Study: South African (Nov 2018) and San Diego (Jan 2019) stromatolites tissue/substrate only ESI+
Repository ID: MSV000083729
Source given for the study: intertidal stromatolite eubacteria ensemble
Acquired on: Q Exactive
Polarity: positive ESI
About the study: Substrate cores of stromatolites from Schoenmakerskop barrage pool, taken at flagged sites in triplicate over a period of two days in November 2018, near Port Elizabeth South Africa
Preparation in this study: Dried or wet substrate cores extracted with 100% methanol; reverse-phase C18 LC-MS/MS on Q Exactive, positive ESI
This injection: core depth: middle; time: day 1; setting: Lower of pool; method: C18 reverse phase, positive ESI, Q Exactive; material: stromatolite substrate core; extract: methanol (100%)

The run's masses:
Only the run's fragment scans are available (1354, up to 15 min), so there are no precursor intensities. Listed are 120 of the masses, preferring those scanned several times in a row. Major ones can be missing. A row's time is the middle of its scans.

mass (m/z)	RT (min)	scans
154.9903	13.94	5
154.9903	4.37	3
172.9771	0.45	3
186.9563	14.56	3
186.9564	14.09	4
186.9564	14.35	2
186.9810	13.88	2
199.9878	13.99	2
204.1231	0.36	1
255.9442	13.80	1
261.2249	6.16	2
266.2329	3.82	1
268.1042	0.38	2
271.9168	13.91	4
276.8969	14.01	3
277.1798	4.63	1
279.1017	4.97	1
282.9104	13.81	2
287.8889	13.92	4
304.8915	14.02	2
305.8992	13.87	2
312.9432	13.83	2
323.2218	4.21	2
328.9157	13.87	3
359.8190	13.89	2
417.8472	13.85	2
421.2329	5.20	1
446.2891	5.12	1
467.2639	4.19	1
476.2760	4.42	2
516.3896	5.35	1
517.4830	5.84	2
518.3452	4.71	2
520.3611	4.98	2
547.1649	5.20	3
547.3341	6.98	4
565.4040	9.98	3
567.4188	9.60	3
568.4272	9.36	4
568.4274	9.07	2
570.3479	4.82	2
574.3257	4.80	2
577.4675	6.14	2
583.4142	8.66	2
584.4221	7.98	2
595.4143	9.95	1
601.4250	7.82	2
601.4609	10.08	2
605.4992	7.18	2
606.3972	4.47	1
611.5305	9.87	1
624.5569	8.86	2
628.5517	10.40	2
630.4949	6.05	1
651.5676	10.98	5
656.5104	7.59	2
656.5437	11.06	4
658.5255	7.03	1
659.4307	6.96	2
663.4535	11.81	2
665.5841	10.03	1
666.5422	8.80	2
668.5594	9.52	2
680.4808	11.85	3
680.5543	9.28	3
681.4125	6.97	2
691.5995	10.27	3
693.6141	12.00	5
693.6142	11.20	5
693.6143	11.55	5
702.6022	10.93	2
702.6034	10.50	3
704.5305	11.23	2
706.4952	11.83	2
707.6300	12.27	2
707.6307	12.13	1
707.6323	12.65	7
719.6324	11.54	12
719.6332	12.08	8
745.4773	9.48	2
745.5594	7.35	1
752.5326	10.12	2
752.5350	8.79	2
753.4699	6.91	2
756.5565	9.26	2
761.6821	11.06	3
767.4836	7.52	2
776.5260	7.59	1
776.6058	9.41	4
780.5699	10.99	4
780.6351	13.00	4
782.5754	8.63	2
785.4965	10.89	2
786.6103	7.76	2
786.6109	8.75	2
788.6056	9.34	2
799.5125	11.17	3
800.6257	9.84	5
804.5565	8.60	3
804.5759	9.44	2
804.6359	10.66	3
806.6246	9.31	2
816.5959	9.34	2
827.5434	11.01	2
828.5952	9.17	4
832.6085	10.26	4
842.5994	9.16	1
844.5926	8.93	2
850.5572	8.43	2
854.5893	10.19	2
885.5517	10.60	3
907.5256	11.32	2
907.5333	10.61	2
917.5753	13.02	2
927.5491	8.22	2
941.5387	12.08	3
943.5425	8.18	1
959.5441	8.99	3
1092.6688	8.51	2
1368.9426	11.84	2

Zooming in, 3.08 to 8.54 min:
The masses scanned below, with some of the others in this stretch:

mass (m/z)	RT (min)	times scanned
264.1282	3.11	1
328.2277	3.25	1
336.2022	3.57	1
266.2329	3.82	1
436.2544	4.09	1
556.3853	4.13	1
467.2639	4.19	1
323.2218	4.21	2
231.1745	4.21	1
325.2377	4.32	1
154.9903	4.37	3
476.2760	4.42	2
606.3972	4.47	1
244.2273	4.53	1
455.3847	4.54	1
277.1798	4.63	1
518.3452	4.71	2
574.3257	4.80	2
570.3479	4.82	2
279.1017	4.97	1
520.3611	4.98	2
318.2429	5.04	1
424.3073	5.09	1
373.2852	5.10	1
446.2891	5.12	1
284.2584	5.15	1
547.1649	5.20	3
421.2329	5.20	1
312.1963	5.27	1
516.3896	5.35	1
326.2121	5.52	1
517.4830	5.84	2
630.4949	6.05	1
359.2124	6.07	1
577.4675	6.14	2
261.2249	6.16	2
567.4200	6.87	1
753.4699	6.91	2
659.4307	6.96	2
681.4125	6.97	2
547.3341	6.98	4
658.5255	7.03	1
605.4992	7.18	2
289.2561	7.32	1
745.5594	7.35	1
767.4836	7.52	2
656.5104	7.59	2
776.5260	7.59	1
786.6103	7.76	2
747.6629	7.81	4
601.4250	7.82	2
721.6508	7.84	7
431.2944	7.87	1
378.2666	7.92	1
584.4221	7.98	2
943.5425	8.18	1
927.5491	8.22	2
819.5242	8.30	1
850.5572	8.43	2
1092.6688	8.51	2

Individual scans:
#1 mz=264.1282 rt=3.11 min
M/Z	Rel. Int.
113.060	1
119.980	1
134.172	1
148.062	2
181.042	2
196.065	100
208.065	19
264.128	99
C12H18N5S+; most likely C12H17N5S as [M+H]+. No structure assigned. Likely class: Imidazopyrimidines.
Candidates for C12H17N5S [M+H]+, with the chance of each:
CSc1nc(NCC=C(C)C)c2ncn(C)c2n1 (0.50)
CSc1nc(NCC=C(C)C)c2c(ncn2C)n1 (0.09)
CSc1nc(NCC=C(C)C)c2n[nH]c(C)c2n1 (0.03)
not listed (0.38)
Peaks:
196.065: C7H10N5S+ (C5H8 lost)
208.065: C8H10N5S+ (C4H8 lost)
264.128: C12H18N5S+ precursor

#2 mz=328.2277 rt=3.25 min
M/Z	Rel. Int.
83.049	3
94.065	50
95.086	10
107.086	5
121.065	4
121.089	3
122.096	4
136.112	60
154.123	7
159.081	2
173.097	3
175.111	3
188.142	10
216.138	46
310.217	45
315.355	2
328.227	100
C21H30NO2+; most likely C21H29NO2 as [M+H]+. No structure assigned. Likely class: Phenol ethers.
Peaks:
83.049: C5H7O+
94.065: C6H8N+
95.086: C7H11+
107.086: C8H11+
121.065: C8H9O+
122.096: C8H12N+
136.112: C9H14N+ (C12H16O2 lost)
154.123: C9H16NO+ (C12H14O lost)
173.097: C12H13O+ (C9H17NO lost)
175.111: C12H15O+ (C9H15NO lost)
188.142: C13H18N+ (C8H12O2 lost)
216.138: C14H18NO+ (C7H12O lost)
310.217: C21H28NO+ (H2O lost)
328.227: C21H30NO2+ precursor

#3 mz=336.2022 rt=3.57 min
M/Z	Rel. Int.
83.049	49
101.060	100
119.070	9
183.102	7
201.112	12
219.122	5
C15H30NO7+; most likely C15H26O7 as [M+NH4]+. No structure assigned.
Peaks:
83.049: C5H7O+
101.060: C5H9O2+
119.070: C5H11O3+
183.102: C10H15O3+
201.112: C10H17O4+ (C5H13NO3 lost)
219.122: C10H19O5+ (C5H11NO2 lost)

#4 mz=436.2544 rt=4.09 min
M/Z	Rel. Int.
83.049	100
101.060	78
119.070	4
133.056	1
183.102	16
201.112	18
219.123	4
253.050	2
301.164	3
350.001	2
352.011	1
C20H38NO9+; most likely C20H34O9 as [M+NH4]+. No structure assigned.
Peaks:
83.049: C5H7O+
101.060: C5H9O2+
183.102: C10H15O3+
201.112: C10H17O4+
219.123: C10H19O5+

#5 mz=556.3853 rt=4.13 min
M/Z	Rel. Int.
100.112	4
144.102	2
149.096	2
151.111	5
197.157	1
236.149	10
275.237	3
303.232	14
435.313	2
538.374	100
Best ion formula, uncertain: C30H54NO8+.
Peaks:
151.111: C10H15O+
236.149: C10H22NO5+
303.232: C20H31O2+
538.374: C30H52NO7+ (H2O lost)

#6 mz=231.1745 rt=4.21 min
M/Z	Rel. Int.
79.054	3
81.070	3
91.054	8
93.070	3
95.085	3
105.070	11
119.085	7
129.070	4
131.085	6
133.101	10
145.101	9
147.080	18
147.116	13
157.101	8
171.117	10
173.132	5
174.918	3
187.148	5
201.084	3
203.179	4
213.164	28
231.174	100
Ion formula C16H23O+; adduct and structure open.
Peaks:
79.054: C6H7+ (C10H16O lost)
81.070: C6H9+ (C10H14O lost)
91.054: C7H7+ (C9H16O lost)
93.070: C7H9+ (C9H14O lost)
95.085: C7H11+ (C9H12O lost)
105.070: C8H9+ (C8H14O lost)
119.085: C9H11+ (C7H12O lost)
129.070: C10H9+ (C6H14O lost)
131.085: C10H11+ (C6H12O lost)
133.101: C10H13+ (C6H10O lost)
145.101: C11H13+ (C5H10O lost)
147.080: C10H11O+ (C6H12 lost)
147.116: C11H15+ (C5H8O lost)
157.101: C12H13+ (C4H10O lost)
171.117: C13H15+ (C3H8O lost)
173.132: C13H17+ (C3H6O lost)
187.148: C14H19+ (C2H4O lost)
203.179: C15H23+ (CO lost)
213.164: C16H21+ (H2O lost)
231.174: C16H23O+ precursor

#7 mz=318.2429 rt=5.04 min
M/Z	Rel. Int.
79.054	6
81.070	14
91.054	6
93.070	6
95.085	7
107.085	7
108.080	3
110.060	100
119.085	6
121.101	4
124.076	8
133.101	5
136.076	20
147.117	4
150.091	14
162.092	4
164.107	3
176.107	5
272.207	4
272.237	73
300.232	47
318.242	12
C20H32NO2+; most likely C20H31NO2 as [M+H]+. No structure assigned.
Peaks:
79.054: C6H7+
81.070: C6H9+
91.054: C7H7+
93.070: C7H9+
95.085: C7H11+
107.085: C8H11+
110.060: C6H8NO+
119.085: C9H11+ (C11H21NO2 lost)
124.076: C7H10NO+ (C13H22O lost)
133.101: C10H13+ (C10H19NO2 lost)
136.076: C8H10NO+ (C12H22O lost)
150.091: C9H12NO+ (C11H20O lost)
162.092: C10H12NO+ (C10H20O lost)
176.107: C11H14NO+ (C9H18O lost)
272.237: C19H30N+ (CH2O2 lost)
300.232: C20H30NO+ (H2O lost)
318.242: C20H32NO2+ precursor

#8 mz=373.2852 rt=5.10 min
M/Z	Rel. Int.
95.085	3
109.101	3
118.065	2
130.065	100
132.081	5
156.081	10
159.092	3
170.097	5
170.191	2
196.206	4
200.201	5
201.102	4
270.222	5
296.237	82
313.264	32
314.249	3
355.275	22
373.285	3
C23H37N2O2+; most likely C23H36N2O2 as [M+H]+. No structure assigned.
Candidates for C23H36N2O2 [M+H]+, with the chance of each:
CCCCCCCCCCC(O)C(Cc1c[nH]c2ccccc12)NC(C)=O (in silico) (0.20)
not listed (0.80)
Peaks:
130.065: C9H8N+
132.081: C9H10N+
156.081: C11H10N+
170.097: C12H12N+
196.206: C13H26N+ (C10H11NO2 lost)
200.201: C12H26NO+ (C11H11NO lost)
270.222: C19H28N+ (C4H9NO2 lost)
296.237: C21H30N+ (C2H7NO2 lost)
313.264: C21H33N2+ (C2H4O2 lost)
355.275: C23H35N2O+ (H2O lost)
373.285: C23H37N2O2+ precursor

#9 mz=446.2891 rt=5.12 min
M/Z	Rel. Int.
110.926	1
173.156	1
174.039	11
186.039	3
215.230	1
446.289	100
Candidate ion formulas, none certain: C26H40NO5+ 0.27. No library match.

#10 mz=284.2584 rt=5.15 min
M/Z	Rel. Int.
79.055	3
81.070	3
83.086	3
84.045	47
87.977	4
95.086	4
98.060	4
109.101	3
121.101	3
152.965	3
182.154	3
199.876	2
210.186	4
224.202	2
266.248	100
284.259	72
C17H34NO2+; most likely C17H33NO2 as [M+H]+. No structure assigned.
Peaks:
84.045: C4H6NO+
95.086: C7H11+ (C10H23NO2 lost)
266.248: C17H32NO+ (H2O lost)
284.259: C17H34NO2+ precursor

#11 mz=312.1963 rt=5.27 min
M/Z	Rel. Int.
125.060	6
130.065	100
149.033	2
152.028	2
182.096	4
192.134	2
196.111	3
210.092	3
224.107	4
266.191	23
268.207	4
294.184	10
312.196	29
Ion formula C20H26NO2+; adduct and structure open.
Peaks:
125.060: C7H9O2+ (C13H17N lost)
130.065: C9H8N+ (C11H18O2 lost)
182.096: C13H12N+ (C7H14O2 lost)
224.107: C15H14NO+ (C5H12O lost)
266.191: C19H24N+ (CH2O2 lost)
268.207: C19H26N+ (CO2 lost)
294.184: C20H24NO+ (H2O lost)
312.196: C20H26NO2+ precursor

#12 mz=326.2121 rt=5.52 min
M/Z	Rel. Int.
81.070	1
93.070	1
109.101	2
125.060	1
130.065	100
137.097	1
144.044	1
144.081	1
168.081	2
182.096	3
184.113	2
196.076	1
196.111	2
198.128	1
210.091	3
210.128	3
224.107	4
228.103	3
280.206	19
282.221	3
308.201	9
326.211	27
C21H28NO2+; most likely C21H27NO2 as [M+H]+. No structure assigned. Likely class: Indoles and derivatives.
Peaks:
130.065: C9H8N+ (C12H20O2 lost)
224.107: C15H14NO+ (C6H14O lost)
280.206: C20H26N+ (CH2O2 lost)
308.201: C21H26NO+ (H2O lost)
326.211: C21H28NO2+ precursor

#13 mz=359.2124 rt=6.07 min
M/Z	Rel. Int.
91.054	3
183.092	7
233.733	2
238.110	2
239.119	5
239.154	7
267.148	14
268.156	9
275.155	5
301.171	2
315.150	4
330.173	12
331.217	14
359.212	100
C24H27N2O+; most likely C24H26N2O as [M+H]+. No structure assigned.
Peaks:
91.054: C7H7+
183.092: C12H11N2+ (C12H16O lost)
238.110: C15H14N2O+•
239.119: C15H15N2O+ (C9H12 lost)
239.154: C16H19N2+ (C8H8O lost)
267.148: C17H19N2O+ (C7H8 lost)
268.156: C17H20N2O+•
275.155: C19H19N2+ (C5H8O lost)
301.171: C21H21N2+ (C3H6O lost)
315.150: C21H19N2O+ (C3H8 lost)
330.173: C22H22N2O+•
331.217: C23H27N2+ (CO lost)
359.212: C24H27N2O+ precursor

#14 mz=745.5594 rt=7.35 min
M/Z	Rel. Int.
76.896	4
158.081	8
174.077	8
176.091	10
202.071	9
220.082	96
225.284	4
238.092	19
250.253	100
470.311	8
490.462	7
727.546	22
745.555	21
Neutral losses: H2O to 727.546. Low-mass fragments fit 158.081 C7H12NO3+. No confident formula. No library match.

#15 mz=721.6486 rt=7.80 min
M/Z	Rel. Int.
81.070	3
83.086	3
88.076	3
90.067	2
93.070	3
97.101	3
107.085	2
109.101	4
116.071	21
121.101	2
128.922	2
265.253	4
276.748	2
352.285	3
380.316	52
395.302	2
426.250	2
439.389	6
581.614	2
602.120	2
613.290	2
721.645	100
Low-mass fragments fit 116.071 C5H10NO2+, 109.101 C8H13+, 97.101 C7H13+, 93.070 C7H9+, 83.086 C6H11+, 81.070 C6H9+. No confident formula. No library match.

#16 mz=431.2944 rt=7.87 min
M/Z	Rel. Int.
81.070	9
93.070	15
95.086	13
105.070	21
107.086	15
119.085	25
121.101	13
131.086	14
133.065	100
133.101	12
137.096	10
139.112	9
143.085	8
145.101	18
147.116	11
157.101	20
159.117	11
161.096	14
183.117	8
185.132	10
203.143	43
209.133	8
C30H39O2+; most likely C30H38O2 as [M+H]+. No structure assigned.
Candidates for C30H38O2 [M+H]+, with the chance of each:
CC(C=O)=CC=CC(C)=CC=CC=C(C)C=CC=C(C)C=CC1=C(C)C(=O)CCC1(C)C (in silico) (0.14)
not listed (0.86)
Peaks:
81.070: C6H9+
93.070: C7H9+
95.086: C7H11+
105.070: C8H9+
107.086: C8H11+
119.085: C9H11+
121.101: C9H13+
131.086: C10H11+
133.065: C9H9O+
133.101: C10H13+
137.096: C9H13O+
139.112: C9H15O+
143.085: C11H11+
145.101: C11H13+
147.116: C11H15+
157.101: C12H13+
159.117: C12H15+
161.096: C11H13O+
183.117: C14H15+
185.132: C14H17+
203.143: C14H19O+
209.133: C16H17+

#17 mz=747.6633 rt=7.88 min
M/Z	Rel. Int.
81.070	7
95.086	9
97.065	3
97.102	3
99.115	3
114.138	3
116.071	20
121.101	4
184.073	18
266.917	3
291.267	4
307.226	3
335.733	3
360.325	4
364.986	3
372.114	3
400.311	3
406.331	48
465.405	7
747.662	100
Low-mass fragments fit 121.101 C9H13+, 116.071 C5H10NO2+, 97.102 C7H13+, 95.086 C7H11+, 81.070 C6H9+. No confident formula. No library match.

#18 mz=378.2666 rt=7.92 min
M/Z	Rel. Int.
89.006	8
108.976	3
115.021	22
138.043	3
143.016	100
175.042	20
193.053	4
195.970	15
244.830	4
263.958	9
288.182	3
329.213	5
Likely methyl 3-(3-dodecoxy-3-oxopropyl)sulfanylpropanoate, CCCCCCCCCCCCOC(=O)CCSCCC(=O)OC or a close isomer (C19H36O4S, [M+NH4]+). Likely class: Carboxylic acids and derivatives.
Peaks:
89.006: C3H5OS+
115.021: C5H7OS+
143.016: C6H7O2S+
175.042: C7H11O3S+
329.213: C18H33O3S+

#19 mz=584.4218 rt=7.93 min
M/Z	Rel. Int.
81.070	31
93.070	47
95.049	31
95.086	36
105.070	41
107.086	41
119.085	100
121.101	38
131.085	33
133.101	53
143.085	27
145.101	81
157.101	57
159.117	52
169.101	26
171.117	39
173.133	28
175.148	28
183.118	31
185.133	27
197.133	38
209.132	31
Low-mass fragments fit 173.133 C13H17+, 171.117 C13H15+, 169.101 C13H13+, 159.117 C12H15+, 157.101 C12H13+, 145.101 C11H13+, 143.085 C11H11+, 133.101 C10H13+, 131.085 C10H11+, 121.101 C9H13+, 119.085 C9H11+, 107.086 C8H11+, 105.070 C8H9+, 95.086 C7H11+, 93.070 C7H9+, 81.070 C6H9+. No confident formula. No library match.

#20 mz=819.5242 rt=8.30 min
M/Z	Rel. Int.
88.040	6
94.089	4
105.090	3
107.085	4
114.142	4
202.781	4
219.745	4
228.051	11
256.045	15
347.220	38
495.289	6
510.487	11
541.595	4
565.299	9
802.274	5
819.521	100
Low-mass fragments fit 107.085 C8H11+, 105.090 C5H13O2+, 88.040 C3H6NO2+. No confident formula. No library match.

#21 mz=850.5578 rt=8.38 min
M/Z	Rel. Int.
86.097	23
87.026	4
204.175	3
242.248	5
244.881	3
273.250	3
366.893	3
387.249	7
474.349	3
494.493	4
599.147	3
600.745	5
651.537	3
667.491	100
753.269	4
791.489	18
Best ion formula, uncertain: C45H82NNaO10P+.
Peaks:
86.097: C5H12N+
242.248: C15H32NO+
494.493: C32H64NO2+

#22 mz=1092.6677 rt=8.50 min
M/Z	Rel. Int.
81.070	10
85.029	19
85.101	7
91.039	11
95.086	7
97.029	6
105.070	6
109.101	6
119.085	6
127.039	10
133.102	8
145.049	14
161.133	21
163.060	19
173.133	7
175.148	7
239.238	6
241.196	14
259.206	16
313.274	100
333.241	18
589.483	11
Low-mass fragments fit 173.133 C13H17+, 161.133 C12H17+, 133.102 C10H13+, 119.085 C9H11+, 109.101 C8H13+, 105.070 C8H9+, 97.029 C5H5O2+, 95.086 C7H11+, 91.039 C3H7O3+, 85.101 C6H13+, 85.029 C4H5O2+, 81.070 C6H9+. No confident formula. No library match.

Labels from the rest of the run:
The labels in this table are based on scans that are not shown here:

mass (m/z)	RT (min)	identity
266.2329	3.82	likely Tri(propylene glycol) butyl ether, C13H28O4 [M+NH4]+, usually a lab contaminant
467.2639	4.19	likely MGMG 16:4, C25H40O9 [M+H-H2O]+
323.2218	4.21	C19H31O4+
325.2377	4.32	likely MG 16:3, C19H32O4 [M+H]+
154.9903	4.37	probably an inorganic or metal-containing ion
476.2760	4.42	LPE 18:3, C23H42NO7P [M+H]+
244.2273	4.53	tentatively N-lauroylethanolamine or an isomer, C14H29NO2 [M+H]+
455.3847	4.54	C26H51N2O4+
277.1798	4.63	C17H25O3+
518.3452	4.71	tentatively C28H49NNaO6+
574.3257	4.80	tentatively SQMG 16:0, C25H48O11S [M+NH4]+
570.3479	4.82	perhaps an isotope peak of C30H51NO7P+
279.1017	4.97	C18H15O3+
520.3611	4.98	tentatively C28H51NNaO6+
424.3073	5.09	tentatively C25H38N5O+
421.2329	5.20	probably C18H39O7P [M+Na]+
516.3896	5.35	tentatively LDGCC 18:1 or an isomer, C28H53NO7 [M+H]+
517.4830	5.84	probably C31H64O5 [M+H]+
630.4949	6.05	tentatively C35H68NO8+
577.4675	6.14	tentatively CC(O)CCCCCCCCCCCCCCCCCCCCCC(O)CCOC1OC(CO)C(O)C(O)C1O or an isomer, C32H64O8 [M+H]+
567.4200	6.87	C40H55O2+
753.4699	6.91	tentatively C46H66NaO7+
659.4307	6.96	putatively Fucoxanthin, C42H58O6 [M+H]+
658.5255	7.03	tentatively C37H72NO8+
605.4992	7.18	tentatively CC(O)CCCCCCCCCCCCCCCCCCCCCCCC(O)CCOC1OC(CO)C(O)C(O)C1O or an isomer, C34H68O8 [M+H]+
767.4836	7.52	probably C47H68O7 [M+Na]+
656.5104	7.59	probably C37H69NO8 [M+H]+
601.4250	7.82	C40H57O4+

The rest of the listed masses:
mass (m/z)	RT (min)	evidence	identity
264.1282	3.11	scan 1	probably C12H17N5S [M+H]+
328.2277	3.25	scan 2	probably C21H29NO2 [M+H]+
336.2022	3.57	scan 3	probably C15H26O7 [M+NH4]+
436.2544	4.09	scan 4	probably C20H34O9 [M+NH4]+
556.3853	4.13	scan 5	tentatively C30H54NO8+
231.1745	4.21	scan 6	C16H23O+
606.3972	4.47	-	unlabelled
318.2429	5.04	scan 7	probably C20H31NO2 [M+H]+
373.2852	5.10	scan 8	probably C23H36N2O2 [M+H]+
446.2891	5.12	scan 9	unlabelled
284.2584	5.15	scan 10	probably C17H33NO2 [M+H]+
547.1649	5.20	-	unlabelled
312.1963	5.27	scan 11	C20H26NO2+
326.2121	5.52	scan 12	probably C21H27NO2 [M+H]+
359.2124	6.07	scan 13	probably C24H26N2O [M+H]+
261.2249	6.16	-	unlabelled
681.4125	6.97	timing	probably [M+Na]+ of the molecule that gives 659.4307 (putatively Fucoxanthin)
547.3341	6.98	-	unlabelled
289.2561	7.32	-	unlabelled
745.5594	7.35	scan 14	unlabelled
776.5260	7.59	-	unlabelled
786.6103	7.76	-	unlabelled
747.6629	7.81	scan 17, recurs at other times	unlabelled (perhaps background, or a peak's tail)
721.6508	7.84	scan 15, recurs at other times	unlabelled (perhaps background, or a peak's tail)
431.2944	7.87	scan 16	probably C30H38O2 [M+H]+
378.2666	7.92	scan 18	likely methyl 3-(3-dodecoxy-3-oxopropyl)sulfanylpropanoate or an isomer, C19H36O4S [M+NH4]+, usually a lab contaminant
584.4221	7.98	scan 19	unlabelled
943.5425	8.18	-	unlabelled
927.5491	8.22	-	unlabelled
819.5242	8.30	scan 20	unlabelled
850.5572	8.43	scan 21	tentatively C45H82NNaO10P+
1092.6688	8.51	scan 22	unlabelled

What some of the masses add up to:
- At 6.96 min, 2 masses probably come from one molecule, putatively Fucoxanthin (C42H58O6): 659.4307 [M+H]+ and 681.4125 [M+Na]+.